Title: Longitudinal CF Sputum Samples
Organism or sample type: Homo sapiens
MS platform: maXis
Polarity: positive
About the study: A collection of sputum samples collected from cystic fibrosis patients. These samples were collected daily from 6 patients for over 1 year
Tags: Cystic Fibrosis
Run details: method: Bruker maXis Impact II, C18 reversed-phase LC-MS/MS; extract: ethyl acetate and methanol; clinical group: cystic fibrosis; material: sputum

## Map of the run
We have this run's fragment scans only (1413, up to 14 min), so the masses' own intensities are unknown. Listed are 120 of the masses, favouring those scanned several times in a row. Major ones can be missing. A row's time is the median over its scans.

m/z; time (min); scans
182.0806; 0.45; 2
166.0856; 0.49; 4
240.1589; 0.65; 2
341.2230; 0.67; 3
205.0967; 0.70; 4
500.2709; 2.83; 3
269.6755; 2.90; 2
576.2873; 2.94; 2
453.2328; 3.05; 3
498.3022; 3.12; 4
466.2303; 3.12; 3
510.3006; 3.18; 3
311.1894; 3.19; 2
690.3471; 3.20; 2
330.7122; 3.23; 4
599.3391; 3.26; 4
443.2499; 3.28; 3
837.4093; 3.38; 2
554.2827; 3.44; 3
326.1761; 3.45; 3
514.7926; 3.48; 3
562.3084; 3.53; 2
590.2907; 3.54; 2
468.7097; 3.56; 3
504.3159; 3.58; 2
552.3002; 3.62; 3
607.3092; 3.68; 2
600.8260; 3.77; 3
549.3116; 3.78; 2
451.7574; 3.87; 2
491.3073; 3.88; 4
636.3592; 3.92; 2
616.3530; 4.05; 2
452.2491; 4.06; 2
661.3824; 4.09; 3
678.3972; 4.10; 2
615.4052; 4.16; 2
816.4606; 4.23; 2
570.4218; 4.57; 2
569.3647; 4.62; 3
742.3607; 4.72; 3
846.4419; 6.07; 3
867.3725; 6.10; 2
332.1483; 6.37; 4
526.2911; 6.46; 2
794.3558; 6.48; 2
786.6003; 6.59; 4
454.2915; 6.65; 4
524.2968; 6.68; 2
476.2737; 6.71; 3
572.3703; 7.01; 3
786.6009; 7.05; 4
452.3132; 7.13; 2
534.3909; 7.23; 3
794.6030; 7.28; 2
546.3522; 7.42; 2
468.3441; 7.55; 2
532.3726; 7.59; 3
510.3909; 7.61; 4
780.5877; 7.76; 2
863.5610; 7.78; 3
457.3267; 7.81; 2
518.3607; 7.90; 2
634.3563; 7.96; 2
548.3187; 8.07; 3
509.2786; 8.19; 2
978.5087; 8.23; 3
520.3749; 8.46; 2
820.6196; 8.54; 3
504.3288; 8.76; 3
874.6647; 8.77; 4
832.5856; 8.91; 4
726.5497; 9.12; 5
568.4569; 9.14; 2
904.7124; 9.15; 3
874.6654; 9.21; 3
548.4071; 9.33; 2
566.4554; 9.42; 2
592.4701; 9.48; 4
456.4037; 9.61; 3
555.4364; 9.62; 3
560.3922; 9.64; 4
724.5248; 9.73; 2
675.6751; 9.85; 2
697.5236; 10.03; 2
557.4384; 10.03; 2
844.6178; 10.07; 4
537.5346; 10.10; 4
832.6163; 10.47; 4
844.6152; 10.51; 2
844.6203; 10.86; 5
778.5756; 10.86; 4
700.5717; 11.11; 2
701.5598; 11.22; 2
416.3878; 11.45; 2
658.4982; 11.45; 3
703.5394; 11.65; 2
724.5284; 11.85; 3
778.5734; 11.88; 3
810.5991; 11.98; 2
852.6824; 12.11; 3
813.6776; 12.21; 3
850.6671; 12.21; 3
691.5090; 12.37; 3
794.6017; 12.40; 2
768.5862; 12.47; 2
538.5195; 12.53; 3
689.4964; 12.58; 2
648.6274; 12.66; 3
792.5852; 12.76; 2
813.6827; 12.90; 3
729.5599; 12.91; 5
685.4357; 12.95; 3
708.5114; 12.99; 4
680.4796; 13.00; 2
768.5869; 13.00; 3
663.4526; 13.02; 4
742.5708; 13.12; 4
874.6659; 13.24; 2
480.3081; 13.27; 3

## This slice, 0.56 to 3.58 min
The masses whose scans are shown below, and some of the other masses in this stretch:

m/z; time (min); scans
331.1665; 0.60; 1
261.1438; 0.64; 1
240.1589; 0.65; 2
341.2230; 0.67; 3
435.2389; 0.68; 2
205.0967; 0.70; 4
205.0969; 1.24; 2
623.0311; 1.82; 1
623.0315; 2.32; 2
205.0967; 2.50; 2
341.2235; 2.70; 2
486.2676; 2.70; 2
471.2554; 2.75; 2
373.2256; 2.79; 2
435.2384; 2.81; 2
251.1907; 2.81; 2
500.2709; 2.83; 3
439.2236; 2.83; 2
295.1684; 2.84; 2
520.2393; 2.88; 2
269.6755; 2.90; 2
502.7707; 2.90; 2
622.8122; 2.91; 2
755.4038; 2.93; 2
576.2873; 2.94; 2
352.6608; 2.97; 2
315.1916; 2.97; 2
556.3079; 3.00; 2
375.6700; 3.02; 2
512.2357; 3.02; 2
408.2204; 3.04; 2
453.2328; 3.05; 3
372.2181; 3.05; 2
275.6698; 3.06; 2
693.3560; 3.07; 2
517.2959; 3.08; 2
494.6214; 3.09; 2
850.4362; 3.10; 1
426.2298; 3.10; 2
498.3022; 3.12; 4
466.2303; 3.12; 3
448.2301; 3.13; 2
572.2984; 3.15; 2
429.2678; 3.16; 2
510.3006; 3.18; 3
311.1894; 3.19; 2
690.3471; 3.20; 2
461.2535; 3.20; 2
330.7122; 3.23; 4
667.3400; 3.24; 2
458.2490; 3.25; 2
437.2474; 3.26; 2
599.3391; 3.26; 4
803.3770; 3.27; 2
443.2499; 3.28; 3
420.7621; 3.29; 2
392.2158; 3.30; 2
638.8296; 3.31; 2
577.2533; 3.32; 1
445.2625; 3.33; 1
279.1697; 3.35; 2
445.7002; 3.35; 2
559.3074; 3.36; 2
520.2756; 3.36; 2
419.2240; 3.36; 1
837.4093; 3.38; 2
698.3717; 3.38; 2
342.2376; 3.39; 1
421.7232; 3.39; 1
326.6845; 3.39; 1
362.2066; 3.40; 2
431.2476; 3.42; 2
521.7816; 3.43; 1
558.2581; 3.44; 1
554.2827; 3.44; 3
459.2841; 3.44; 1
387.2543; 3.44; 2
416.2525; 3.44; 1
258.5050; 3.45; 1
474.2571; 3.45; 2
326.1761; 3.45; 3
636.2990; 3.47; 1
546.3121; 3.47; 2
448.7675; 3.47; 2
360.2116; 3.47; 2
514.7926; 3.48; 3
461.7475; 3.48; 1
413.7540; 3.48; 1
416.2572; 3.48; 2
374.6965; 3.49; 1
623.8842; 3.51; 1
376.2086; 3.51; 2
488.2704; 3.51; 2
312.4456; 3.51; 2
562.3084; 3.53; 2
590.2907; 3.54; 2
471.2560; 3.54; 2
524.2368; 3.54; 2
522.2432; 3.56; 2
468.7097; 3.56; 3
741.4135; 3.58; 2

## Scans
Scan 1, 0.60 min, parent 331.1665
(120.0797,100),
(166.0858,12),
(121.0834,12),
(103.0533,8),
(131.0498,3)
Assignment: Ion formula C18H23N2O4+; adduct and structure open. Class: Carboxylic acids and derivatives.
Peak assignments:
- 103.0533 C8H7+
- 120.0797 C8H10N+
- 166.0858 C9H12NO2+

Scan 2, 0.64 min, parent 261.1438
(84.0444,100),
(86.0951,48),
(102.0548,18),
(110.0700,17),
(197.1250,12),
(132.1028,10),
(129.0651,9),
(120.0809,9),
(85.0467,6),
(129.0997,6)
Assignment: Likely formula C11H20N2O5 ([M+H]+, ion C11H21N2O5+). Class: Carboxylic acids and derivatives.
Chance of each structure for C11H20N2O5 [M+H]+:
- Glu-Leu, CC(C)CC(NC(=O)C(N)CCC(=O)O)C(=O)O 0.07
- glutamylisoleucine, CCC(C)C(NC(=O)C(N)CCC(=O)O)C(=O)O 0.04
- other 0.89
Peak assignments:
- 84.0444 C4H6NO+
- 86.0951 C5H12N+
- 102.0548 C4H8NO2+
- 120.0809 C8H10N+
- 129.0651 C5H9N2O2+

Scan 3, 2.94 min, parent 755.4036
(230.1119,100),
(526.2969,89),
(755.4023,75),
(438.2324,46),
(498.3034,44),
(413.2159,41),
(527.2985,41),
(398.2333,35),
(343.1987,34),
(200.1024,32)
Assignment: Formula C41H51FN8O5 ([M+H]+), rings plus double bonds: 20. No structure assigned.
Peak assignments:
- 230.1119 C9H16N3O4+
- 438.2324 C29H29FN3+
- 755.4023 C41H52FN8O5+ precursor

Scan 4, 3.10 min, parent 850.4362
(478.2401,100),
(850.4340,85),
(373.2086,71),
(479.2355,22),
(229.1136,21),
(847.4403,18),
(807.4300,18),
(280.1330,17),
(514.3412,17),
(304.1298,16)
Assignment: Precursor loses HNCO to 807.4300.

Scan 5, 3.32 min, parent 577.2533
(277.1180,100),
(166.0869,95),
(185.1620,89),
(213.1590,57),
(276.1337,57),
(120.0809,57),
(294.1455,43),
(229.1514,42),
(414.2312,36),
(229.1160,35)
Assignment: Not annotated.

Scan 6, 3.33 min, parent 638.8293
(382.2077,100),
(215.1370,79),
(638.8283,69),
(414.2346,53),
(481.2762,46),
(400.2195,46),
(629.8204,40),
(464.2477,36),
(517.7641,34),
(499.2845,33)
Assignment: Not annotated.

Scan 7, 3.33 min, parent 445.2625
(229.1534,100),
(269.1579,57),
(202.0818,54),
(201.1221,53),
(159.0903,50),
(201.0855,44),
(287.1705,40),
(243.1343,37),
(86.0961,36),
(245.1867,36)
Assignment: Small ions: 159.0903 C10H11N2+, 86.0961 C5H12N+. Commonly read as 159.0903 (tryptophan immonium), though other structures fit.

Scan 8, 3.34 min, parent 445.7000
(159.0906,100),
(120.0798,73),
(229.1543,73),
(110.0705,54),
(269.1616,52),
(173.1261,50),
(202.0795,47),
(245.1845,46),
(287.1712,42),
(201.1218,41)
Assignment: Small ions: 159.0906 C10H11N2+, 120.0798 C8H10N+, 110.0705 C5H8N3+. Commonly read as 159.0906 (tryptophan immonium), 120.0798 (phenylalanine immonium), 110.0705 (histidine immonium), though other structures fit.

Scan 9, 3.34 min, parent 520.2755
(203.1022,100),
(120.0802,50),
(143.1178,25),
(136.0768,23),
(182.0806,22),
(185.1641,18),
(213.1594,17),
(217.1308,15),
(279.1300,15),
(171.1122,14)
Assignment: Ion formula probably C25H38N5O7+. A better scan would help confirm this.
Peak assignments:
- 120.0802 C8H10N+
- 143.1178 C7H15N2O+
- 171.1122 C8H15N2O2+
- 182.0806 C9H12NO3+
- 185.1641 C10H21N2O+
- 203.1022 C8H15N2O4+
- 213.1594 C11H21N2O2+
- 217.1308 C11H15N5+•

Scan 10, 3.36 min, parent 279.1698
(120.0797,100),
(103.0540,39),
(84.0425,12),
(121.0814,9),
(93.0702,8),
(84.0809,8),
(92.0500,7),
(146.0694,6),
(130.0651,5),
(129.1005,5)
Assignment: [M+H]+ of C15H22N2O3; a weak lead is 2-[[(2S)-2-amino-3-phenylpropanoyl]amino]hexanoic acid, CCCCC(NC(=O)C(N)Cc1ccccc1)C(=O)O or something close to it. Class: Carboxylic acids and derivatives.
Peak assignments:
- 84.0809 C5H10N+
- 93.0702 C7H9+
- 103.0540 C8H7+
- 120.0797 C8H10N+
- 130.0651 C9H8N+

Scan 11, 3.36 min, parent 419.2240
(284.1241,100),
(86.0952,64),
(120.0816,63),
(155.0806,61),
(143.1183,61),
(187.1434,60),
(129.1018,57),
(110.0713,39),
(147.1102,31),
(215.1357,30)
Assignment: Small ions: 155.0806 C7H11N2O2+, 129.1018 C6H13N2O+, 86.0952 C5H12N+. Commonly read as 86.0952 (leucine or isoleucine immonium), though other structures fit.

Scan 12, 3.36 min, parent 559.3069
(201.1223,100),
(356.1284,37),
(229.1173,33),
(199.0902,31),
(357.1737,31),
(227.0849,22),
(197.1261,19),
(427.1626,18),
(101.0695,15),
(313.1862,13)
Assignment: Ion formula probably C24H43N6O9+. A better scan would help confirm this.
Peak assignments:
- 101.0695 C4H9N2O+
- 197.1261 C8H15N5O+•
- 201.1223 C9H17N2O3+
- 227.0849 C18H11+
- 313.1862 C14H25N4O4+
- 357.1737 C15H25N4O6+

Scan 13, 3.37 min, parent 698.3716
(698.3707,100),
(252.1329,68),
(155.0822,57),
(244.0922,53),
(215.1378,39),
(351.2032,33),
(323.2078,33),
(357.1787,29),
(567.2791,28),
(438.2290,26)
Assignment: Ion formula probably C31H52N7O11+. A better scan would help confirm this.
Peak assignments:
- 215.1378 C10H19N2O3+
- 252.1329 C12H18N3O3+
- 698.3707 C31H52N7O11+ precursor

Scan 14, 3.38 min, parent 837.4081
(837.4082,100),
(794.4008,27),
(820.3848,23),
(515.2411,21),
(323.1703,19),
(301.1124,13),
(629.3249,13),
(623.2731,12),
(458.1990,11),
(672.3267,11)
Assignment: Precursor loses HNCO to 794.4008.

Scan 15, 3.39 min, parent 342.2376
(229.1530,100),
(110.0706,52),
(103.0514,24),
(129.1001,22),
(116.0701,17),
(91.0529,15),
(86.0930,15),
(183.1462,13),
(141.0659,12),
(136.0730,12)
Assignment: Ion formula probably C17H32N3O4+.
Chance of each structure for C17H31N3O4 [M+H]+:
- diprotin A, CCC(C)C(N)C(=O)N1CCCC1C(=O)NC(C(=O)O)C(C)CC 0.07
- CCC(C)C(N)C(=O)N1CCC(C(=O)NC(C(=O)O)C(C)C)CC1 0.05
- CC(C)CC(N)C(=O)N1CCC(C(=O)NC(C(=O)O)C(C)C)CC1 0.04
- Ile-Leu-Pro, CCC(C)C(N)C(=O)NC(CC(C)C)C(=O)N1CCCC1C(=O)O 0.04
- other 0.80
Peak assignments:
- 91.0529 C7H7+
- 110.0706 C5H8N3+
- 116.0701 C5H10NO2+
- 141.0659 C6H9N2O2+
- 229.1530 C11H21N2O3+

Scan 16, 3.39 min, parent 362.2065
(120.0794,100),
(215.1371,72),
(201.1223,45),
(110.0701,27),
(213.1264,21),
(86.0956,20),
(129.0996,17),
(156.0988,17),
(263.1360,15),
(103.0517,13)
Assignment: Likely formula C19H27N3O4 ([M+H]+, ion C19H28N3O4+).
Chance of each structure:
- Phe-Pro-Val, CC(C)C(NC(=O)C1CCCN1C(=O)C(N)Cc1ccccc1)C(=O)O as [M+H]+ 0.21
- Phe-Ile-Thr, CCC(C)C(NC(=O)C(N)Cc1ccccc1)C(=O)NC(C(=O)O)C(C)O as [M+H-H2O]+ 0.05
- other 0.74
Peak assignments:
- 86.0956 C5H12N+
- 110.0701 C5H8N3+
- 120.0794 C8H10N+
- 201.1223 C9H17N2O3+
- 213.1264 C15H17O+
- 215.1371 C10H19N2O3+

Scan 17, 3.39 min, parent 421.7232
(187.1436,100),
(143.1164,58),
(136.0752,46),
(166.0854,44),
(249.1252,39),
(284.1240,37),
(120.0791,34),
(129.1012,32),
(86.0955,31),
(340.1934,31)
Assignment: Small ions: 136.0752 C8H10NO+, 86.0955 C5H12N+. Commonly read as 136.0752 (tyrosine immonium), 86.0955 (leucine or isoleucine immonium), though other structures fit.

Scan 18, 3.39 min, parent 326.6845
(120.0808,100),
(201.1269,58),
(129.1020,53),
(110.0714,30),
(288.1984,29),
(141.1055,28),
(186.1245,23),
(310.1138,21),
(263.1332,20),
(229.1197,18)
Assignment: Small ions: 120.0808 C8H10N+. Commonly read as 120.0808 (phenylalanine immonium), though other structures fit.

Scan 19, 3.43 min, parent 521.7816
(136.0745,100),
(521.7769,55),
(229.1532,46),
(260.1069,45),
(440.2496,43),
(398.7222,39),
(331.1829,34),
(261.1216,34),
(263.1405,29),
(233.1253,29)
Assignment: Not annotated.

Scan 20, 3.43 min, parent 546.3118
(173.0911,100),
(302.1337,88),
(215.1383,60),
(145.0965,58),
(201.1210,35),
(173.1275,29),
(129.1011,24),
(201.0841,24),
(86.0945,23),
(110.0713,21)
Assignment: Small ions: 173.1275 C8H17N2O2+, 173.0911 C7H13N2O3+, 145.0965 C6H13N2O2+.

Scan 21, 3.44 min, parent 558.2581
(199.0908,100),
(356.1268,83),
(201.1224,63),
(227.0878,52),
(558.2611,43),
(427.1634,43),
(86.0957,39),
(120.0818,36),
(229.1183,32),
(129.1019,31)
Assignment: Small ions: 129.1019 C6H13N2O+, 86.0957 C5H12N+. Commonly read as 86.0957 (leucine or isoleucine immonium), though other structures fit.

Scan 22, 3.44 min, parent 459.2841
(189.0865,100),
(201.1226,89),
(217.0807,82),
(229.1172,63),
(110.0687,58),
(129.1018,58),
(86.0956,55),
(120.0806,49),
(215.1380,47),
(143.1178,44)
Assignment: Small ions: 143.1178 C7H15N2O+, 129.1018 C6H13N2O+, 120.0806 C8H10N+, 86.0956 C5H12N+. Commonly read as 120.0806 (phenylalanine immonium), 86.0956 (leucine or isoleucine immonium), though other structures fit.

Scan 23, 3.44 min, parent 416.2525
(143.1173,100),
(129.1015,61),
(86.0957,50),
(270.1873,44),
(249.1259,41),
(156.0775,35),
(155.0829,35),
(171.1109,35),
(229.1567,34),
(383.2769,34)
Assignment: Small ions: 143.1173 C7H15N2O+, 129.1015 C6H13N2O+, 86.0957 C5H12N+. Commonly read as 86.0957 (leucine or isoleucine immonium), though other structures fit.

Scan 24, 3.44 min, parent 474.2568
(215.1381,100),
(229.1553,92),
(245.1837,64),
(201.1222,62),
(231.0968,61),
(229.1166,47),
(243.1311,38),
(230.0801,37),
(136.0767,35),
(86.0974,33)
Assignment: Not annotated.

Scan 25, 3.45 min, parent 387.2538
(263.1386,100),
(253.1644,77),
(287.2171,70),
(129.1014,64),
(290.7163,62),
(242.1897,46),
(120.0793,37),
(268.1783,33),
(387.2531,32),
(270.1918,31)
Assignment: Small ions: 129.1014 C6H13N2O+.

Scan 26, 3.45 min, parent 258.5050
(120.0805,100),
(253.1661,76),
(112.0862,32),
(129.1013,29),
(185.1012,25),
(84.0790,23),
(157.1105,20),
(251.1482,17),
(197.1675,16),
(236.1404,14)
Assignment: No annotation.

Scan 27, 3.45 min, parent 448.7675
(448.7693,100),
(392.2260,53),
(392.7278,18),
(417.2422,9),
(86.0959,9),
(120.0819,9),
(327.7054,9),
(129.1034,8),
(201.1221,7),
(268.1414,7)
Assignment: Small ions: 86.0959 C5H12N+. Commonly read as 86.0959 (leucine or isoleucine immonium), though other structures fit.

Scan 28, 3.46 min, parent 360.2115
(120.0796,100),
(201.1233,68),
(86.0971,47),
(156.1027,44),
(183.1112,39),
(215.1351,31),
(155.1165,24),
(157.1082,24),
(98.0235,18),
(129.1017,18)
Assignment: Ion formula probably C16H30N3O6+. A better scan would help confirm this.
Chance of each structure for C16H29N3O6 [M+H]+:
- Asp-Ile-Leu, CCC(C)C(NC(=O)C(N)CC(=O)O)C(=O)NC(CC(C)C)C(=O)O 0.10
- Asp-Ile-Ile, CCC(C)C(NC(=O)C(NC(=O)C(N)CC(=O)O)C(C)CC)C(=O)O 0.08
- Asp-Leu-Leu, CC(C)CC(NC(=O)C(CC(C)C)NC(=O)C(N)CC(=O)O)C(=O)O 0.07
- Leu-Asp-Leu, CC(C)CC(N)C(=O)NC(CC(=O)O)C(=O)NC(CC(C)C)C(=O)O 0.06
- Leu-Glu-Val, CC(C)CC(N)C(=O)NC(CCC(=O)O)C(=O)NC(C(=O)O)C(C)C 0.04
- other 0.65
Peak assignments:
- 98.0235 C4H4NO2+
- 120.0796 C8H10N+
- 129.1017 C6H13N2O+
- 155.1165 C8H15N2O+
- 183.1112 C9H15N2O2+

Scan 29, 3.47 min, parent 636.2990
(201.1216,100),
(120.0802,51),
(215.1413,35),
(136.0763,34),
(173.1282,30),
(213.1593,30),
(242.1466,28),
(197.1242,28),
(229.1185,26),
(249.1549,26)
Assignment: Ion formula probably C28H42N7O10+. A better scan would help confirm this.
Peak assignments:
- 120.0802 C8H10N+
- 173.1282 C8H17N2O2+
- 197.1242 C5H17N4O4+
- 201.1216 C9H17N2O3+
- 213.1593 C11H21N2O2+
- 215.1413 C15H19O+
- 229.1185 C11H13N6+
- 242.1466 C9H18N6O2+•
- 249.1549 C9H21N4O4+

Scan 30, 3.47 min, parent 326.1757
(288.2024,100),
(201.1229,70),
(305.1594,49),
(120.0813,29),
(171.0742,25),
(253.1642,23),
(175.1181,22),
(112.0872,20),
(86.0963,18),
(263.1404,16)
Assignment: Small ions: 86.0963 C5H12N+. Commonly read as 86.0963 (leucine or isoleucine immonium), though other structures fit.

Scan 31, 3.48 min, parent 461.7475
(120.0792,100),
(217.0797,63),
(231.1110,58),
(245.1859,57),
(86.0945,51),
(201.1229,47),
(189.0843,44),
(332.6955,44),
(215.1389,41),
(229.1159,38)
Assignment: Not annotated.

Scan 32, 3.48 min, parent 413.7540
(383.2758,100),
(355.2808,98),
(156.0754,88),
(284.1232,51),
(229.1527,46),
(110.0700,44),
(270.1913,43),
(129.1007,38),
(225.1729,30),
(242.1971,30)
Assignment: Small ions: 156.0754 C6H10N3O2+, 110.0700 C5H8N3+. Commonly read as 110.0700 (histidine immonium), though other structures fit.

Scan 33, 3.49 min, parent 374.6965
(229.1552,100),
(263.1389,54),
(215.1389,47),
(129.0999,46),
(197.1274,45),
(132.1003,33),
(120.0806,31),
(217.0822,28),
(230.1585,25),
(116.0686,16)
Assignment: Small ions: 120.0806 C8H10N+. Commonly read as 120.0806 (phenylalanine immonium), though other structures fit.

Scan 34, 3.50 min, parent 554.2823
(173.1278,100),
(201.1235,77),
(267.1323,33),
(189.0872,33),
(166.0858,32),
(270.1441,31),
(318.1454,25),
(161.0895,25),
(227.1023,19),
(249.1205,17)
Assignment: Likely formula C25H39N5O9 ([M+H]+, ion C25H40N5O9+).
Chance of each structure for C25H39N5O9 [M+H]+:
- CC(C)CC(NC(=O)C(N)CO)C(=O)NC(CO)C(=O)NC(C(=O)NC(Cc1ccccc1)C(=O)O)C(C)O (in silico) 0.07
- CCC(C)C(NC(=O)C(N)CO)C(=O)NC(CO)C(=O)NC(C(=O)NC(Cc1ccccc1)C(=O)O)C(C)O (in silico) 0.04
- other 0.89
Peak assignments:
- 166.0858 C9H12NO2+
- 173.1278 C8H17N2O2+
- 227.1023 C10H15N2O4+
- 267.1323 C13H19N2O4+
- 270.1441 C12H20N3O4+
- 318.1454 C18H22O5+•

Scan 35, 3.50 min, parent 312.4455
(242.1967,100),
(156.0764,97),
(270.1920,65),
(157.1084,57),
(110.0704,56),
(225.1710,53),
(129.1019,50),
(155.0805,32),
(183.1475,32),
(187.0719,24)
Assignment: Small ions: 110.0704 C5H8N3+. Commonly read as 110.0704 (histidine immonium), though other structures fit.

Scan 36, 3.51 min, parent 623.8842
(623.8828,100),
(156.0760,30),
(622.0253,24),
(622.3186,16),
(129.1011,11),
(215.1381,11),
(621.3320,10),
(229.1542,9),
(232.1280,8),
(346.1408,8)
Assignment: Small ions: 156.0760 C6H10N3O2+.

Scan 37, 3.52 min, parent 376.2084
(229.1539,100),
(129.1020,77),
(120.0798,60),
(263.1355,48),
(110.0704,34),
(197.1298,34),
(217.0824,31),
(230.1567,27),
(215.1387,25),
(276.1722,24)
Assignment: Small ions: 129.1020 C6H13N2O+, 120.0798 C8H10N+, 110.0704 C5H8N3+. Commonly read as 120.0798 (phenylalanine immonium), 110.0704 (histidine immonium), though other structures fit.

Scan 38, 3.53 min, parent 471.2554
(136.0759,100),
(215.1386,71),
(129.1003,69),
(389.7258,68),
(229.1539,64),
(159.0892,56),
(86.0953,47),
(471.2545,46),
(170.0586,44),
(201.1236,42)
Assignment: Ion formula probably C20H35N6O7+. The call may need more than this one scan.
Peak assignments:
- 86.0953 C5H12N+
- 136.0759 C8H10NO+
- 170.0586 C11H8NO+
- 215.1386 C10H19N2O3+
- 229.1539 C11H21N2O3+
- 471.2545 C20H35N6O7+ precursor

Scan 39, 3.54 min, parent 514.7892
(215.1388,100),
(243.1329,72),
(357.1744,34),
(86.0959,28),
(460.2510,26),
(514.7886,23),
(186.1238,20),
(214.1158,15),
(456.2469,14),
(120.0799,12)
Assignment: Small ions: 120.0799 C8H10N+, 86.0959 C5H12N+. Commonly read as 86.0959 (leucine or isoleucine immonium), though other structures fit.

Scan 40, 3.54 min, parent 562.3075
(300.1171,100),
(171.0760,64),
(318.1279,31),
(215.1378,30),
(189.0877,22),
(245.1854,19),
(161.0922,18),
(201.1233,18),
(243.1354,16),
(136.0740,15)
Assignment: Likely formula C24H43N5O10 ([M+H]+, ion C24H44N5O10+).
Peak assignments:
- 136.0740 C8H10NO+
- 171.0760 C7H11N2O3+
- 189.0877 C10H11N3O+•
- 215.1378 C10H19N2O3+
- 245.1854 C12H25N2O3+
- 300.1171 C12H18N3O6+
- 318.1279 C12H20N3O7+

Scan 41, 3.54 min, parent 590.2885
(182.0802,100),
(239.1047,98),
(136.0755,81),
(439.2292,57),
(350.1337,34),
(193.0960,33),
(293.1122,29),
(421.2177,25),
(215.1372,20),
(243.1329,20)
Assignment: Small ions: 136.0755 C8H10NO+. Commonly read as 136.0755 (tyrosine immonium), though other structures fit.

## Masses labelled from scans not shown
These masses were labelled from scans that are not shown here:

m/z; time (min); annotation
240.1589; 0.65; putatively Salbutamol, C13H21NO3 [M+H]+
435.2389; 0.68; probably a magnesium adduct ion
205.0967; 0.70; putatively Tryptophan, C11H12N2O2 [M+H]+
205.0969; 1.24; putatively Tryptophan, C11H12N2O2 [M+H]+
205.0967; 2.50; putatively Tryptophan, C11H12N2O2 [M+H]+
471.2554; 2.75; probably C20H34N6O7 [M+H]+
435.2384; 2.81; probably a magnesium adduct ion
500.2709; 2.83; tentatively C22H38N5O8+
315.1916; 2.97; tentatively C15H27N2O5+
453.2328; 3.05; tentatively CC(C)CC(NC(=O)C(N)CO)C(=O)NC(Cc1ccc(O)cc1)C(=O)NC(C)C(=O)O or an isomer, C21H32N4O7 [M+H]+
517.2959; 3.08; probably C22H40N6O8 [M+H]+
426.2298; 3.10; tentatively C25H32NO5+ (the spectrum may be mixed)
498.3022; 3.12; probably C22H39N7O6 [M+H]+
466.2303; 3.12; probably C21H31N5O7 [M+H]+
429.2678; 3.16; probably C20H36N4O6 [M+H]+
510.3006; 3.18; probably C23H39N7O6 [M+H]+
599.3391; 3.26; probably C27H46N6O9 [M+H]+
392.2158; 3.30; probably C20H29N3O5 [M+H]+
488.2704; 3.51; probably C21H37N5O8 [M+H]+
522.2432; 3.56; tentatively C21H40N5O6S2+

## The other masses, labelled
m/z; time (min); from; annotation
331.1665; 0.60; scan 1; C18H23N2O4+
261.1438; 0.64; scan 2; probably C11H20N2O5 [M+H]+
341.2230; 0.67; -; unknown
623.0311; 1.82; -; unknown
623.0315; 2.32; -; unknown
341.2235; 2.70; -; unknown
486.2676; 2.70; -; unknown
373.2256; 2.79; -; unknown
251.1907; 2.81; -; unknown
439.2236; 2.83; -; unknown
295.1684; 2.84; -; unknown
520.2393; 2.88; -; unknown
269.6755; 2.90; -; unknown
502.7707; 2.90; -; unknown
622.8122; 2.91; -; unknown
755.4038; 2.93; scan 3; probably C41H51FN8O5 [M+H]+
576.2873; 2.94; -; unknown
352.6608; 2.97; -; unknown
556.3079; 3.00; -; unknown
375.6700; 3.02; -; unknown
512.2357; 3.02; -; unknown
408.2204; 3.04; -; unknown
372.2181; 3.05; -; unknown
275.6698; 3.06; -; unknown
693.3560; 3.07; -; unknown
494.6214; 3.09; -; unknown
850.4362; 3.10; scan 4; unknown
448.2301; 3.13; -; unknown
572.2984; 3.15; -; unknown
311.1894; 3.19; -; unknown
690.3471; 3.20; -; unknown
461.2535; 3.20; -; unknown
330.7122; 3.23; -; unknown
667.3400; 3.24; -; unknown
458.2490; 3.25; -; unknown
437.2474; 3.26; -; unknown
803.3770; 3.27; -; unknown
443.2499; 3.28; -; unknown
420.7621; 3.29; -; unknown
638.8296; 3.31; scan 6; unknown
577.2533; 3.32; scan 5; unknown
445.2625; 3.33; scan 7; unknown
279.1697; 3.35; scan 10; tentatively 2-[[(2S)-2-amino-3-phenylpropanoyl]amino]hexanoic acid or an isomer, C15H22N2O3 [M+H]+
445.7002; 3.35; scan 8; unknown
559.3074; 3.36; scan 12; tentatively C24H43N6O9+
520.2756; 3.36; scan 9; tentatively C25H38N5O7+
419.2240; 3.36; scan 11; unknown
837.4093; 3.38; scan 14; unknown
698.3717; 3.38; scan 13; tentatively C31H52N7O11+
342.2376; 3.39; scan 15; tentatively C17H32N3O4+
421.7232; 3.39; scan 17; unknown
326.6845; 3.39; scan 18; unknown
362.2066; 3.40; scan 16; probably C19H27N3O4 [M+H]+
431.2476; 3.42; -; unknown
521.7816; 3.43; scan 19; unknown
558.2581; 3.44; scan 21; unknown
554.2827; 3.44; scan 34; probably C25H39N5O9 [M+H]+
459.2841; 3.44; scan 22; unknown
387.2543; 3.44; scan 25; unknown
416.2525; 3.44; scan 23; unknown
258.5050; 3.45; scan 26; unknown
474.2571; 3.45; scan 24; unknown
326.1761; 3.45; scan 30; unknown
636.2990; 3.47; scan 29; tentatively C28H42N7O10+
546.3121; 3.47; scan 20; unknown
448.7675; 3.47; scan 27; unknown
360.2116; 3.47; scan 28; tentatively C16H30N3O6+
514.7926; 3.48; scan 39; unknown
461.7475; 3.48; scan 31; unknown
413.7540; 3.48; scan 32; unknown
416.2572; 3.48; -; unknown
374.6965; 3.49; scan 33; unknown
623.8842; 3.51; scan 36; unknown
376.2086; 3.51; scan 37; unknown
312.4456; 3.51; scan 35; unknown
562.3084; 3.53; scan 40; probably C24H43N5O10 [M+H]+
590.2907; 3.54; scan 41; unknown
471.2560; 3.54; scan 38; tentatively C20H35N6O7+
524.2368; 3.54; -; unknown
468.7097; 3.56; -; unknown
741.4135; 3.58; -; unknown